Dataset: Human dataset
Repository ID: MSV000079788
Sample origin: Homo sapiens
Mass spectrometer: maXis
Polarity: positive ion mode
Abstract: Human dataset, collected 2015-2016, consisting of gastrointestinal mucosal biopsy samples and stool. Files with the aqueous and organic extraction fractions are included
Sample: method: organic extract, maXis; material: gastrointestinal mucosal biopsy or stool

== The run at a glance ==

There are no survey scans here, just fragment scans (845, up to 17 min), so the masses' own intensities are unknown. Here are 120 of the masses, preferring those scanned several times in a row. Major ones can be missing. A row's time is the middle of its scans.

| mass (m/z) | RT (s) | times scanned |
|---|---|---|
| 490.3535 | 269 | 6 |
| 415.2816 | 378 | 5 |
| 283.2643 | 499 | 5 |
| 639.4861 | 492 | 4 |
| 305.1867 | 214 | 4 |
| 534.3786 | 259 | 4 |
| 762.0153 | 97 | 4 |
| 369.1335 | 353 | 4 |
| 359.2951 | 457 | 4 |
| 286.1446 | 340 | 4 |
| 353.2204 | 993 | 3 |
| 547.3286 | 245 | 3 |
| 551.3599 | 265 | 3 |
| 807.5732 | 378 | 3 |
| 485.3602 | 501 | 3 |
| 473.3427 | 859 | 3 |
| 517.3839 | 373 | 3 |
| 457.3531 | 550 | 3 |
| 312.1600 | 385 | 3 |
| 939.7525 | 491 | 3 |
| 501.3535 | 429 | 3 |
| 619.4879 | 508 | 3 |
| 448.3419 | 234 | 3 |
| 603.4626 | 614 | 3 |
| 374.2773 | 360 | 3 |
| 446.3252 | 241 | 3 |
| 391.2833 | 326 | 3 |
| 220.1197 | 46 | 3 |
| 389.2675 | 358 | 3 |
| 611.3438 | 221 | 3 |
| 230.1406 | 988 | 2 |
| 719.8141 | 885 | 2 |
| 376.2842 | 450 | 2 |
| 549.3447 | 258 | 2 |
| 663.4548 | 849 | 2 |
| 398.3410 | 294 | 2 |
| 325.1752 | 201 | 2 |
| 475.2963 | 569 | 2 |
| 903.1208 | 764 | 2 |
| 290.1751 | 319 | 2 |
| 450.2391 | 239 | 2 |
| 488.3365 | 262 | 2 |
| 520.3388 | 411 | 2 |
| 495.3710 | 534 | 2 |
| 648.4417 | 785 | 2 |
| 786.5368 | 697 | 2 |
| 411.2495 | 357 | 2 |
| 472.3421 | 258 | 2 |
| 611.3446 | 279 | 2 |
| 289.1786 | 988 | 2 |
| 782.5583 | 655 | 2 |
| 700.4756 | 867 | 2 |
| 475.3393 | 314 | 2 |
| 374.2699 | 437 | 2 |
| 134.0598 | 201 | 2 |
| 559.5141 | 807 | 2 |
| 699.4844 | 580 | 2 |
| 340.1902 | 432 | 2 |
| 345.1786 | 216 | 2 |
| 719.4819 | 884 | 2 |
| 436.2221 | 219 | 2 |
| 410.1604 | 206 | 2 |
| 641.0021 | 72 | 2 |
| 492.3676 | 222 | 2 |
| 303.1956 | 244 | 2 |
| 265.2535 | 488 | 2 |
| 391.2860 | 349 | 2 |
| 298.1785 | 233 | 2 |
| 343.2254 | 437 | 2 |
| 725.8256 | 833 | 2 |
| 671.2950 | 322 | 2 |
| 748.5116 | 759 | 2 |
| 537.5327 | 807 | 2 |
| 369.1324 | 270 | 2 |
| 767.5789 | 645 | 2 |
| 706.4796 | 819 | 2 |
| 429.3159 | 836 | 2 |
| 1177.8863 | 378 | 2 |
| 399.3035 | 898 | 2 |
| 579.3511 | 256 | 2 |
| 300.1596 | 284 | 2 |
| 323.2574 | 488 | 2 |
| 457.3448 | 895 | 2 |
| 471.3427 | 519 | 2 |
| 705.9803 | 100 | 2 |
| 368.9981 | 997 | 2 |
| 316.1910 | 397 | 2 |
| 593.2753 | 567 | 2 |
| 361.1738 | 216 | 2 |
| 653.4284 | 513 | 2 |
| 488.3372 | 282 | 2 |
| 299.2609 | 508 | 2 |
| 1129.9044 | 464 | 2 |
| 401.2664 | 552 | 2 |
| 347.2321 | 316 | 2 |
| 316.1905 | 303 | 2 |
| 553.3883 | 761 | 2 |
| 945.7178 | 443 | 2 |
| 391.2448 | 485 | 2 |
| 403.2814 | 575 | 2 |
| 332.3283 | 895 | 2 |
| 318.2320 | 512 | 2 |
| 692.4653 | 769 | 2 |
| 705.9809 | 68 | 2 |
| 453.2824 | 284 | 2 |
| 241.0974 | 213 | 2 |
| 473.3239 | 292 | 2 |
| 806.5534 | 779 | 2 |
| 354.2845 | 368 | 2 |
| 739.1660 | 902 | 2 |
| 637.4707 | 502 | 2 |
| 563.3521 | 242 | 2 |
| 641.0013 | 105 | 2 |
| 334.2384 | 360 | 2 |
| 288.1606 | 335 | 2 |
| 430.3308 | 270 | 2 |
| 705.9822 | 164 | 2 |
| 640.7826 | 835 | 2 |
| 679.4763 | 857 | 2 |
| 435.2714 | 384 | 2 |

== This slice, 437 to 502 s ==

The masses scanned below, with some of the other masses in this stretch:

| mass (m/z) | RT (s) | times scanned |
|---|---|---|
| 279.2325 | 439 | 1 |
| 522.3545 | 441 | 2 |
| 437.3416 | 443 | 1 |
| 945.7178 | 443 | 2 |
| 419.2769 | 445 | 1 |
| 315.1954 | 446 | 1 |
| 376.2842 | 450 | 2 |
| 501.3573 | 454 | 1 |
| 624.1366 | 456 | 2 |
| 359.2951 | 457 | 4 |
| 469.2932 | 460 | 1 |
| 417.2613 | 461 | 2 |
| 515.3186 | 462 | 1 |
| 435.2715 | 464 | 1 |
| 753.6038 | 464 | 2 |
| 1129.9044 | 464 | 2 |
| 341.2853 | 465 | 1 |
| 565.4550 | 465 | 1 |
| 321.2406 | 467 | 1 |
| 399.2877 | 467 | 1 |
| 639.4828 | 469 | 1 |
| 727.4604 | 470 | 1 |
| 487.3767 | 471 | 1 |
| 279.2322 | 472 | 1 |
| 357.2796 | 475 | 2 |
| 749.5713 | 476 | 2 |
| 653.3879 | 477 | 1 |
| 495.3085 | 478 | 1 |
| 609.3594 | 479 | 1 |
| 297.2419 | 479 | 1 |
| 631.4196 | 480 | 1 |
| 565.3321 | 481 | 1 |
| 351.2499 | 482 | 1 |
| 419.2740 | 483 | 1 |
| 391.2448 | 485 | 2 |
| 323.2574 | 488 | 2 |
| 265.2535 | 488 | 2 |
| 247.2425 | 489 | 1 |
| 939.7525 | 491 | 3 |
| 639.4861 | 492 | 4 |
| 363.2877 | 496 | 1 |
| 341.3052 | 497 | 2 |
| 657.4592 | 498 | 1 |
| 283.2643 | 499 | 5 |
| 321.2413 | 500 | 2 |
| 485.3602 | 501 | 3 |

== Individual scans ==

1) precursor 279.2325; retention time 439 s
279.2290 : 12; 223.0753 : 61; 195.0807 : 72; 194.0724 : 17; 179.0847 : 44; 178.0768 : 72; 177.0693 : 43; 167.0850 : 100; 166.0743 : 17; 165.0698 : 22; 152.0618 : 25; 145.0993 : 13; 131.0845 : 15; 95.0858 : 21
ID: Small ions: 95.0858 C7H11+.

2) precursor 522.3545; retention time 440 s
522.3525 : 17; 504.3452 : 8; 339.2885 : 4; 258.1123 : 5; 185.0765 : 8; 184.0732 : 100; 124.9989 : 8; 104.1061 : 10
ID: Fragments: 184.0732 C5H15NO4P+, 104.1061 C5H14NO+. Fragments are those of a lysophosphatidylcholine. Mass fits LPC 18:1, C26H52NO7P, as [M+H]+.

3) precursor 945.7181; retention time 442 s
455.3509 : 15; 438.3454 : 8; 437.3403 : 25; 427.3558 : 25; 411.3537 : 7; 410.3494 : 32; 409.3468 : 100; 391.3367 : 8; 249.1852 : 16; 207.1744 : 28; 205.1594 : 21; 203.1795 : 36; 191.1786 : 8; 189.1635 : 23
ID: The ion is C60H97O8+. Estimated probability 0.97. Likely class: Prenol lipids.

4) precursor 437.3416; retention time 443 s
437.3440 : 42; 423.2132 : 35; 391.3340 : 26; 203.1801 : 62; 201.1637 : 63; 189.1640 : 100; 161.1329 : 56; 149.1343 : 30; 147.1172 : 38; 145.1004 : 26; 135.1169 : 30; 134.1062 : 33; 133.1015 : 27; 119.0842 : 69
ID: Assigned product ions: 201.1637 C15H21+, 189.1640 C14H21+, 119.0842 C9H11+. The ion is C30H45O2+. Estimated probability 1.00. Likely class: Prenol lipids.

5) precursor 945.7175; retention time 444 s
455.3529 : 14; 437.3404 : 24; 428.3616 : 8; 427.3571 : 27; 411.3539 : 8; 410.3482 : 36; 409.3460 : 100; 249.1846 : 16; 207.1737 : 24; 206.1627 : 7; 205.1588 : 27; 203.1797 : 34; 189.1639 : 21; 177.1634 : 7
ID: Fragments: 427.3571 C29H47O2+, 409.3460 C29H45O+, 203.1797 C15H23+. The ion is C60H97O8+. Estimated probability 0.97. Likely class: Prenol lipids.

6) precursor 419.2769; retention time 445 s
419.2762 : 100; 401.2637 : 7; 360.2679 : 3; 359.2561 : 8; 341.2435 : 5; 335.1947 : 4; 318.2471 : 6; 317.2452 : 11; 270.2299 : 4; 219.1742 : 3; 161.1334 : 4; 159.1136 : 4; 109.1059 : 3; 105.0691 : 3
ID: Precursor loses H2O to 401.2637, C2H4O2 to 359.2561. Assigned ions: 359.2561 C23H35O3+, 317.2452 C21H33O2+. Tentative composition C25H39O5+.

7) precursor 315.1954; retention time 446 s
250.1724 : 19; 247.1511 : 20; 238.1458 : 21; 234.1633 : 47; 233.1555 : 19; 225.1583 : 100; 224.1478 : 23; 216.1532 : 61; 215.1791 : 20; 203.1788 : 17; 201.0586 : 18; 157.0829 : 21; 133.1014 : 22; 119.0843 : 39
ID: Tentative composition C20H27O3+. Some main peaks are unassigned, so the spectrum may be mixed.

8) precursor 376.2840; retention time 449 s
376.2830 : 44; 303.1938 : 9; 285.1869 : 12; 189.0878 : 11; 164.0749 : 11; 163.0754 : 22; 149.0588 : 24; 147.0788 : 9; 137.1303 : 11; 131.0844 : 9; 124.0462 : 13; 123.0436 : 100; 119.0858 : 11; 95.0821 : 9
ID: Tentative composition C23H38NO3+. Estimated probability 0.80.

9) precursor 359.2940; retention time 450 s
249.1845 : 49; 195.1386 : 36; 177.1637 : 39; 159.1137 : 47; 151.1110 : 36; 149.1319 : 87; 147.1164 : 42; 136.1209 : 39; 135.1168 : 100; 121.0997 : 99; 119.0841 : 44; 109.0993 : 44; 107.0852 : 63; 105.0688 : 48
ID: Fragments: 249.1845 C16H25O2+, 149.1319 C11H17+, 135.1168 C10H15+, 121.0997 C9H13+, 107.0852 C8H11+, 105.0688 C8H9+. The ion is C24H39O2+. Estimated probability 1.00. Likely class: Steroids and steroid derivatives.

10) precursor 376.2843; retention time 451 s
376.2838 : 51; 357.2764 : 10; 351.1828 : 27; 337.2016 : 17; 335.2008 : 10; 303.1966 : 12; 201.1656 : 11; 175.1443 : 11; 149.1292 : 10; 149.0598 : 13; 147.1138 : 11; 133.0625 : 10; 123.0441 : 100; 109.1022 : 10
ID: Tentative composition C23H38NO3+. Estimated probability 0.79.

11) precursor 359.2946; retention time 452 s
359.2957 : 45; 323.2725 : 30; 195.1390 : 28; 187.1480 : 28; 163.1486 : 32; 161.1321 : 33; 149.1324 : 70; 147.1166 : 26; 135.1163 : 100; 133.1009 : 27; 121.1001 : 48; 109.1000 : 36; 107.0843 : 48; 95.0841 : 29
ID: Fragments: 149.1324 C11H17+, 135.1163 C10H15+, 121.1001 C9H13+. Level 2: Lithocholic acid | C24H40O3 | [M+H-H2O]+ | CC(CCC(=O)O)C1CCC2C3CCC4CC(O)CCC4(C)C3CCC12C. Class: Steroids and steroid derivatives.

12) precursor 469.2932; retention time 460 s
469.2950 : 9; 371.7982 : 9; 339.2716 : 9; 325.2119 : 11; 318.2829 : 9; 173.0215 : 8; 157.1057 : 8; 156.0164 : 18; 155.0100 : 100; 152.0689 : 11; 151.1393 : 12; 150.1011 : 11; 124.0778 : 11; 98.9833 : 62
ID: Tentatively the lipid LPG O-16:1 (C22H45O8P, [M+H]+). This scan alone may not settle the call. Estimated probability 0.59.

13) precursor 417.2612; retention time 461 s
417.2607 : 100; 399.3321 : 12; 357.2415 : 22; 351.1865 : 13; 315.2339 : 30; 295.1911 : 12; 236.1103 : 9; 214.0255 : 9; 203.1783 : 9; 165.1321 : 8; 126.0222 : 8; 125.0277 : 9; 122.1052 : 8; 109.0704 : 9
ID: Precursor loses C2H4O2 to 357.2415.

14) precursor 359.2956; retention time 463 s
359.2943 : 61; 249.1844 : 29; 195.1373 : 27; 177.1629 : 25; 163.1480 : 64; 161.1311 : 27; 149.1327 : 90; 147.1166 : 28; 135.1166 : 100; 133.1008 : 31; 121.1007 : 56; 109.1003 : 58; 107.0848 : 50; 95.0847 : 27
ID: The ion is C24H39O2+. Estimated probability 1.00. Likely class: Steroids and steroid derivatives.

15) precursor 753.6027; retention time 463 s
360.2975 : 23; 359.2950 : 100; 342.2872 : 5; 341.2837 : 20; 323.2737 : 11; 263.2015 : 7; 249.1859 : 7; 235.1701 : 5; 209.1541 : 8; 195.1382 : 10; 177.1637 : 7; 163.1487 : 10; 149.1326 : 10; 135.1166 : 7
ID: Fragment formulas: 359.2950 C24H39O2+, 341.2837 C24H37O+. The ion is C48H81O6+. Estimated probability 1.00. Likely class: Steroids and steroid derivatives.

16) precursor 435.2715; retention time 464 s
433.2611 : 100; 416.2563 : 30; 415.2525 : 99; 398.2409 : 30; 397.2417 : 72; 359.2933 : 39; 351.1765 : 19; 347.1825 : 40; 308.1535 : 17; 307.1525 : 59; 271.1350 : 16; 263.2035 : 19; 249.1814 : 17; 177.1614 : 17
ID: No annotation.

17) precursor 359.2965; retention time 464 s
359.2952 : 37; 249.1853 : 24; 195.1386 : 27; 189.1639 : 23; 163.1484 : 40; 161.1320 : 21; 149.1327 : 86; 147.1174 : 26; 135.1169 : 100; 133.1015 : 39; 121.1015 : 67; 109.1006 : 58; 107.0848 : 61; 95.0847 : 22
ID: Fragment formulas: 149.1327 C11H17+, 135.1169 C10H15+. The ion is C24H39O2+. Estimated probability 1.00. Likely class: Steroids and steroid derivatives.

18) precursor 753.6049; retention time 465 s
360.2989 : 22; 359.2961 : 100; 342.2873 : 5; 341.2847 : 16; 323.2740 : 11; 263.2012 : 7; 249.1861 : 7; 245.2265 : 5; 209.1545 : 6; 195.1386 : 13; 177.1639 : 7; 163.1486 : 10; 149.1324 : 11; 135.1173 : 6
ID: Assigned product ions: 359.2961 C24H39O2+, 341.2847 C24H37O+, 195.1386 C12H19O2+. The ion is C48H81O6+. Estimated probability 1.00. Likely class: Steroids and steroid derivatives.

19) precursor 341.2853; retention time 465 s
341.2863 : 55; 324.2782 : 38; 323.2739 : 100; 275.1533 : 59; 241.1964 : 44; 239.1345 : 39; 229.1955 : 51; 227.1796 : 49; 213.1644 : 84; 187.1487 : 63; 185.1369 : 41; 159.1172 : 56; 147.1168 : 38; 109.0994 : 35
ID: Assigned ions: 323.2739 C24H35+, 229.1955 C17H25+, 227.1796 C17H23+, 213.1644 C16H21+, 187.1487 C14H19+, 159.1172 C12H15+. The ion is C24H37O+. Estimated probability 1.00. Likely class: Steroids and steroid derivatives.

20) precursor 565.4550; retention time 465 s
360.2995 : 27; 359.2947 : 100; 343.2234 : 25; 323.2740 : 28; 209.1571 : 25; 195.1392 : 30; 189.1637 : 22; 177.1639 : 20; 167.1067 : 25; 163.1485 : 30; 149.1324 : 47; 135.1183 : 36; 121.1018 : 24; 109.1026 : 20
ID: Small ions: 163.1485 C12H19+, 149.1324 C11H17+, 135.1183 C10H15+, 121.1018 C9H13+, 109.1026 C8H13+.

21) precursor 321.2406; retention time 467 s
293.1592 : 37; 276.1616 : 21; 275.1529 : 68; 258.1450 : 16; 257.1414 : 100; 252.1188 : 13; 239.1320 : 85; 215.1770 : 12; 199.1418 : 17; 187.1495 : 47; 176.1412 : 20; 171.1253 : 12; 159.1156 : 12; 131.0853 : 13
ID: No annotation.

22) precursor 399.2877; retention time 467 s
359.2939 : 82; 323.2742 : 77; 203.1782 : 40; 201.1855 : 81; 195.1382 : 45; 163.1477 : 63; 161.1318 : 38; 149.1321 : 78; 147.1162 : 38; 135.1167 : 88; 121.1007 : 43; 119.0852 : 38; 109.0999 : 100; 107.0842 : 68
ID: Fragment formulas: 323.2742 C24H35+, 149.1321 C11H17+, 135.1167 C10H15+. [M+Na]+ of Lithocholic acid (C24H40O3); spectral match. CC(CCC(=O)O)C1CCC2C3CCC4CC(O)CCC4(C)C3CCC12C. Class: Lipids and lipid-like molecules / Steroids and steroid derivatives.

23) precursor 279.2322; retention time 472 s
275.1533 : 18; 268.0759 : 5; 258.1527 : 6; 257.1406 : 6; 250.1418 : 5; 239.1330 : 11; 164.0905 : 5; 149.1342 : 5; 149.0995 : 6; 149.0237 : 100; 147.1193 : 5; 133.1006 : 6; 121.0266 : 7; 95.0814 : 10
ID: Tentative composition C18H31O2+. This scan alone may not settle the call. Some main peaks are unassigned, so the spectrum may be mixed.

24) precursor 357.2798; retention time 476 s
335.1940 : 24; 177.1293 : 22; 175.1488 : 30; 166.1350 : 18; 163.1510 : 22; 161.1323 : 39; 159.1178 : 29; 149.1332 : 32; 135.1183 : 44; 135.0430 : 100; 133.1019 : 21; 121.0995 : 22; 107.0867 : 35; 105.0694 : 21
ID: Fragments: 161.1323 C12H17+, 135.0430 C8H7O2+, 107.0867 C8H11+. Tentative composition C24H37O2+. Estimated probability 0.84.

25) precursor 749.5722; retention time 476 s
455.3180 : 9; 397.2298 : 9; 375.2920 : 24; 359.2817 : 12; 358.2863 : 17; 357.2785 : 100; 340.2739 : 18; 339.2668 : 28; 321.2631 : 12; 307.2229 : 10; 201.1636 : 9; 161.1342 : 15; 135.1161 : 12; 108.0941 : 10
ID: Assigned ions: 357.2785 C24H37O2+, 339.2668 C24H35O+. Tentative composition C48H77O6+. Estimated probability 0.54.

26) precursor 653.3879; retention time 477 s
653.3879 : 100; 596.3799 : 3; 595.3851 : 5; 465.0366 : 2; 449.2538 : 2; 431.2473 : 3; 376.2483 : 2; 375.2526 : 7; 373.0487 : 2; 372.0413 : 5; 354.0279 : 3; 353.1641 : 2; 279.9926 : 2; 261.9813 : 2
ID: Not annotated.

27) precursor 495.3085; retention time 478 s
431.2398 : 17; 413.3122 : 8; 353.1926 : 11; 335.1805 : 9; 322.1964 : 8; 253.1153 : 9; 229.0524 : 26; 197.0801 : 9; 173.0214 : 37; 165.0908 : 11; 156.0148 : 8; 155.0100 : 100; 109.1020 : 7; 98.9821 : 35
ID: C24H48O8P+; most likely C24H47O8P as [M+H]+. No structure assigned. Estimated probability 0.90. Likely class: Glycerophospholipids. This scan alone may not settle the call.

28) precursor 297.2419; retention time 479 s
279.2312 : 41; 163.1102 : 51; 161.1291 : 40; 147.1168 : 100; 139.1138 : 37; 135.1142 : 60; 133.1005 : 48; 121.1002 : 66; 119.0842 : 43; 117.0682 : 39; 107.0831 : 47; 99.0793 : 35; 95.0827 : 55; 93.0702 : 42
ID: Precursor loses H2O to 279.2312. Fragments: 163.1102 C11H15O+, 147.1168 C11H15+, 133.1005 C10H13+, 121.1002 C9H13+, 119.0842 C9H11+, 93.0702 C7H9+. C18H33O3+; most likely C18H32O3 as [M+H]+. No structure assigned. Estimated probability 0.76.

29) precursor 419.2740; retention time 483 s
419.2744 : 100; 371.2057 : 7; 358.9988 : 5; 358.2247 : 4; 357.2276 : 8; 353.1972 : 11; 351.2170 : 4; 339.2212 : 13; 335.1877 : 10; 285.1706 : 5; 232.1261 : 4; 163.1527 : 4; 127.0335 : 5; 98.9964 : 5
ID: No annotation.

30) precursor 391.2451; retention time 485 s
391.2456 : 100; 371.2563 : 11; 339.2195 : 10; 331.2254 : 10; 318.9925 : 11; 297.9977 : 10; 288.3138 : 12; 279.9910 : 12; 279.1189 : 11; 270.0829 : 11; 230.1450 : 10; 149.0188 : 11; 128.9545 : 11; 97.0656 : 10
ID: Precursor loses C2H4O2 to 331.2254. Tentative composition C21H36NaO5+. This ion alone may not settle the call.

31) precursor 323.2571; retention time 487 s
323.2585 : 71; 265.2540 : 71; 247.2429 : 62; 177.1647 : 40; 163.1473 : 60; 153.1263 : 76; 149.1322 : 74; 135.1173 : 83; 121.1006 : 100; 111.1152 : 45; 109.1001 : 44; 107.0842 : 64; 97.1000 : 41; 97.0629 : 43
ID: Assigned product ions: 135.1173 C10H15+, 121.1006 C9H13+. Tentative composition C20H35O3+. Estimated probability 0.80.

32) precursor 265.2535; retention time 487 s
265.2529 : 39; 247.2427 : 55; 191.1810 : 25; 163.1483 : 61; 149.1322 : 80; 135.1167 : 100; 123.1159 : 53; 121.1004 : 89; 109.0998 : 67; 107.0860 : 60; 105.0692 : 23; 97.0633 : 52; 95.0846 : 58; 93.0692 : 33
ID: Peaks explained: 135.1167 C10H15+, 121.1004 C9H13+. Tentative composition C18H33O+. Estimated probability 0.80.

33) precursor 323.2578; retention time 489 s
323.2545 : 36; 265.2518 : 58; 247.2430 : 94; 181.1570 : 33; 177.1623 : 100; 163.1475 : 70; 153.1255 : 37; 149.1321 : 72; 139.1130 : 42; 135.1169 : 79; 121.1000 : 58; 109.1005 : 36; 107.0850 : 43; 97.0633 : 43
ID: Peaks explained: 247.2430 C18H31+, 149.1321 C11H17+, 135.1169 C10H15+. Tentative composition C18H36NaO3+. Estimated probability 0.75.

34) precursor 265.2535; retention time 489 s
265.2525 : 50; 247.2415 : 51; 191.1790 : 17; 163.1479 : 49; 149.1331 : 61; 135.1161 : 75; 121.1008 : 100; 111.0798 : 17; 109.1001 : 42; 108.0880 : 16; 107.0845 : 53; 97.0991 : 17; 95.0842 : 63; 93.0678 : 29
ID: Tentative composition C18H33O+. Estimated probability 0.80.

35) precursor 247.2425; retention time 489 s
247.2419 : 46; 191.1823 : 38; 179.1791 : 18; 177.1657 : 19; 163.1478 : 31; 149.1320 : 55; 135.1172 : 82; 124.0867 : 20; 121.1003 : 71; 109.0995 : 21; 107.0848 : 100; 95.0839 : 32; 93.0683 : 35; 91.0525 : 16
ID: Fragment formulas: 135.1172 C10H15+, 107.0848 C8H11+. The ion is C18H31+. Estimated probability 1.00.

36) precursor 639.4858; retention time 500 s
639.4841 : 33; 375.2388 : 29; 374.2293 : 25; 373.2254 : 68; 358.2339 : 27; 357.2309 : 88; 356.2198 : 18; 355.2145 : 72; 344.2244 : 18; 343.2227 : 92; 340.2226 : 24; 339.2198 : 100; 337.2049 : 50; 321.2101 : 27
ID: Candidate ion formulas, none certain: C36H68N2O5P+ 0.16.

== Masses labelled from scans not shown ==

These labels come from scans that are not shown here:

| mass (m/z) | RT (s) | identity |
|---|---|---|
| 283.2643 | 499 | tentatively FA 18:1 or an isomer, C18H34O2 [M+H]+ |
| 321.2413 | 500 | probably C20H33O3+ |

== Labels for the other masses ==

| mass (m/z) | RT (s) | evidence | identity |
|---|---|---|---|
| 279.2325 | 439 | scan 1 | unknown |
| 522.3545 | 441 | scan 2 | LPC 18:1, C26H52NO7P [M+H]+ |
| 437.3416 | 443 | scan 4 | C30H45O2+ |
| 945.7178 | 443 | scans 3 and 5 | C60H97O8+ |
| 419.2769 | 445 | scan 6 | tentatively C25H39O5+ |
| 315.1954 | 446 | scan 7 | tentatively C20H27O3+ (the spectrum may be mixed) |
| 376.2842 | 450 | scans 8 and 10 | tentatively C23H38NO3+ |
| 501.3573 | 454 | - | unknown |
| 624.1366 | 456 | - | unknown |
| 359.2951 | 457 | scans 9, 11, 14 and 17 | putatively Lithocholic acid, C24H40O3 [M+H-H2O]+ |
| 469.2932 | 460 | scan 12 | tentatively LPG O-16:1, C22H45O8P [M+H]+ |
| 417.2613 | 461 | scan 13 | unknown |
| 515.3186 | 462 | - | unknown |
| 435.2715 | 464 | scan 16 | unknown |
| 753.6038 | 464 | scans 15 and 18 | C48H81O6+ |
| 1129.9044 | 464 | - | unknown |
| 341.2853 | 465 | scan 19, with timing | probably [M+H-2H2O]+ of the molecule that gives 399.2877 (putatively Lithocholic acid) |
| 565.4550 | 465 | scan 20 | unknown |
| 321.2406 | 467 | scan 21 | unknown |
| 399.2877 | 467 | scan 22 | putatively Lithocholic acid, C24H40O3 [M+Na]+ |
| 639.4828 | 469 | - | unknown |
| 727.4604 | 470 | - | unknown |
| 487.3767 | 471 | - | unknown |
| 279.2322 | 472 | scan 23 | tentatively C18H31O2+ (the spectrum may be mixed) |
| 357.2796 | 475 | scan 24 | tentatively C24H37O2+ |
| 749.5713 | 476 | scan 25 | tentatively C48H77O6+ |
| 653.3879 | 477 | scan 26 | unknown |
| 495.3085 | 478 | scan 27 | probably C24H47O8P [M+H]+ |
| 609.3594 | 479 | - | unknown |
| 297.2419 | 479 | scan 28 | probably C18H32O3 [M+H]+ |
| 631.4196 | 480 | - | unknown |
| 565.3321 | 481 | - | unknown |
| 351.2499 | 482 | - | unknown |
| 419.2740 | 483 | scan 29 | unknown |
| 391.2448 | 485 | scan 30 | tentatively C21H36NaO5+ |
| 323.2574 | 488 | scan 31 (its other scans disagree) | tentatively C20H35O3+ |
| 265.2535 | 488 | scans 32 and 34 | tentatively C18H33O+ |
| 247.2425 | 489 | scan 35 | C18H31+ |
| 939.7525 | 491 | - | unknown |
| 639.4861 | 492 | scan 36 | unknown |
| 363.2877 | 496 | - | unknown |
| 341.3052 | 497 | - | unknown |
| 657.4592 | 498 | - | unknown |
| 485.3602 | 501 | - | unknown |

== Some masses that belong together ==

- At 467 s, 2 masses probably come from one molecule, putatively Lithocholic acid (C24H40O3): 399.2877 [M+Na]+ and 341.2853 [M+H-2H2O]+.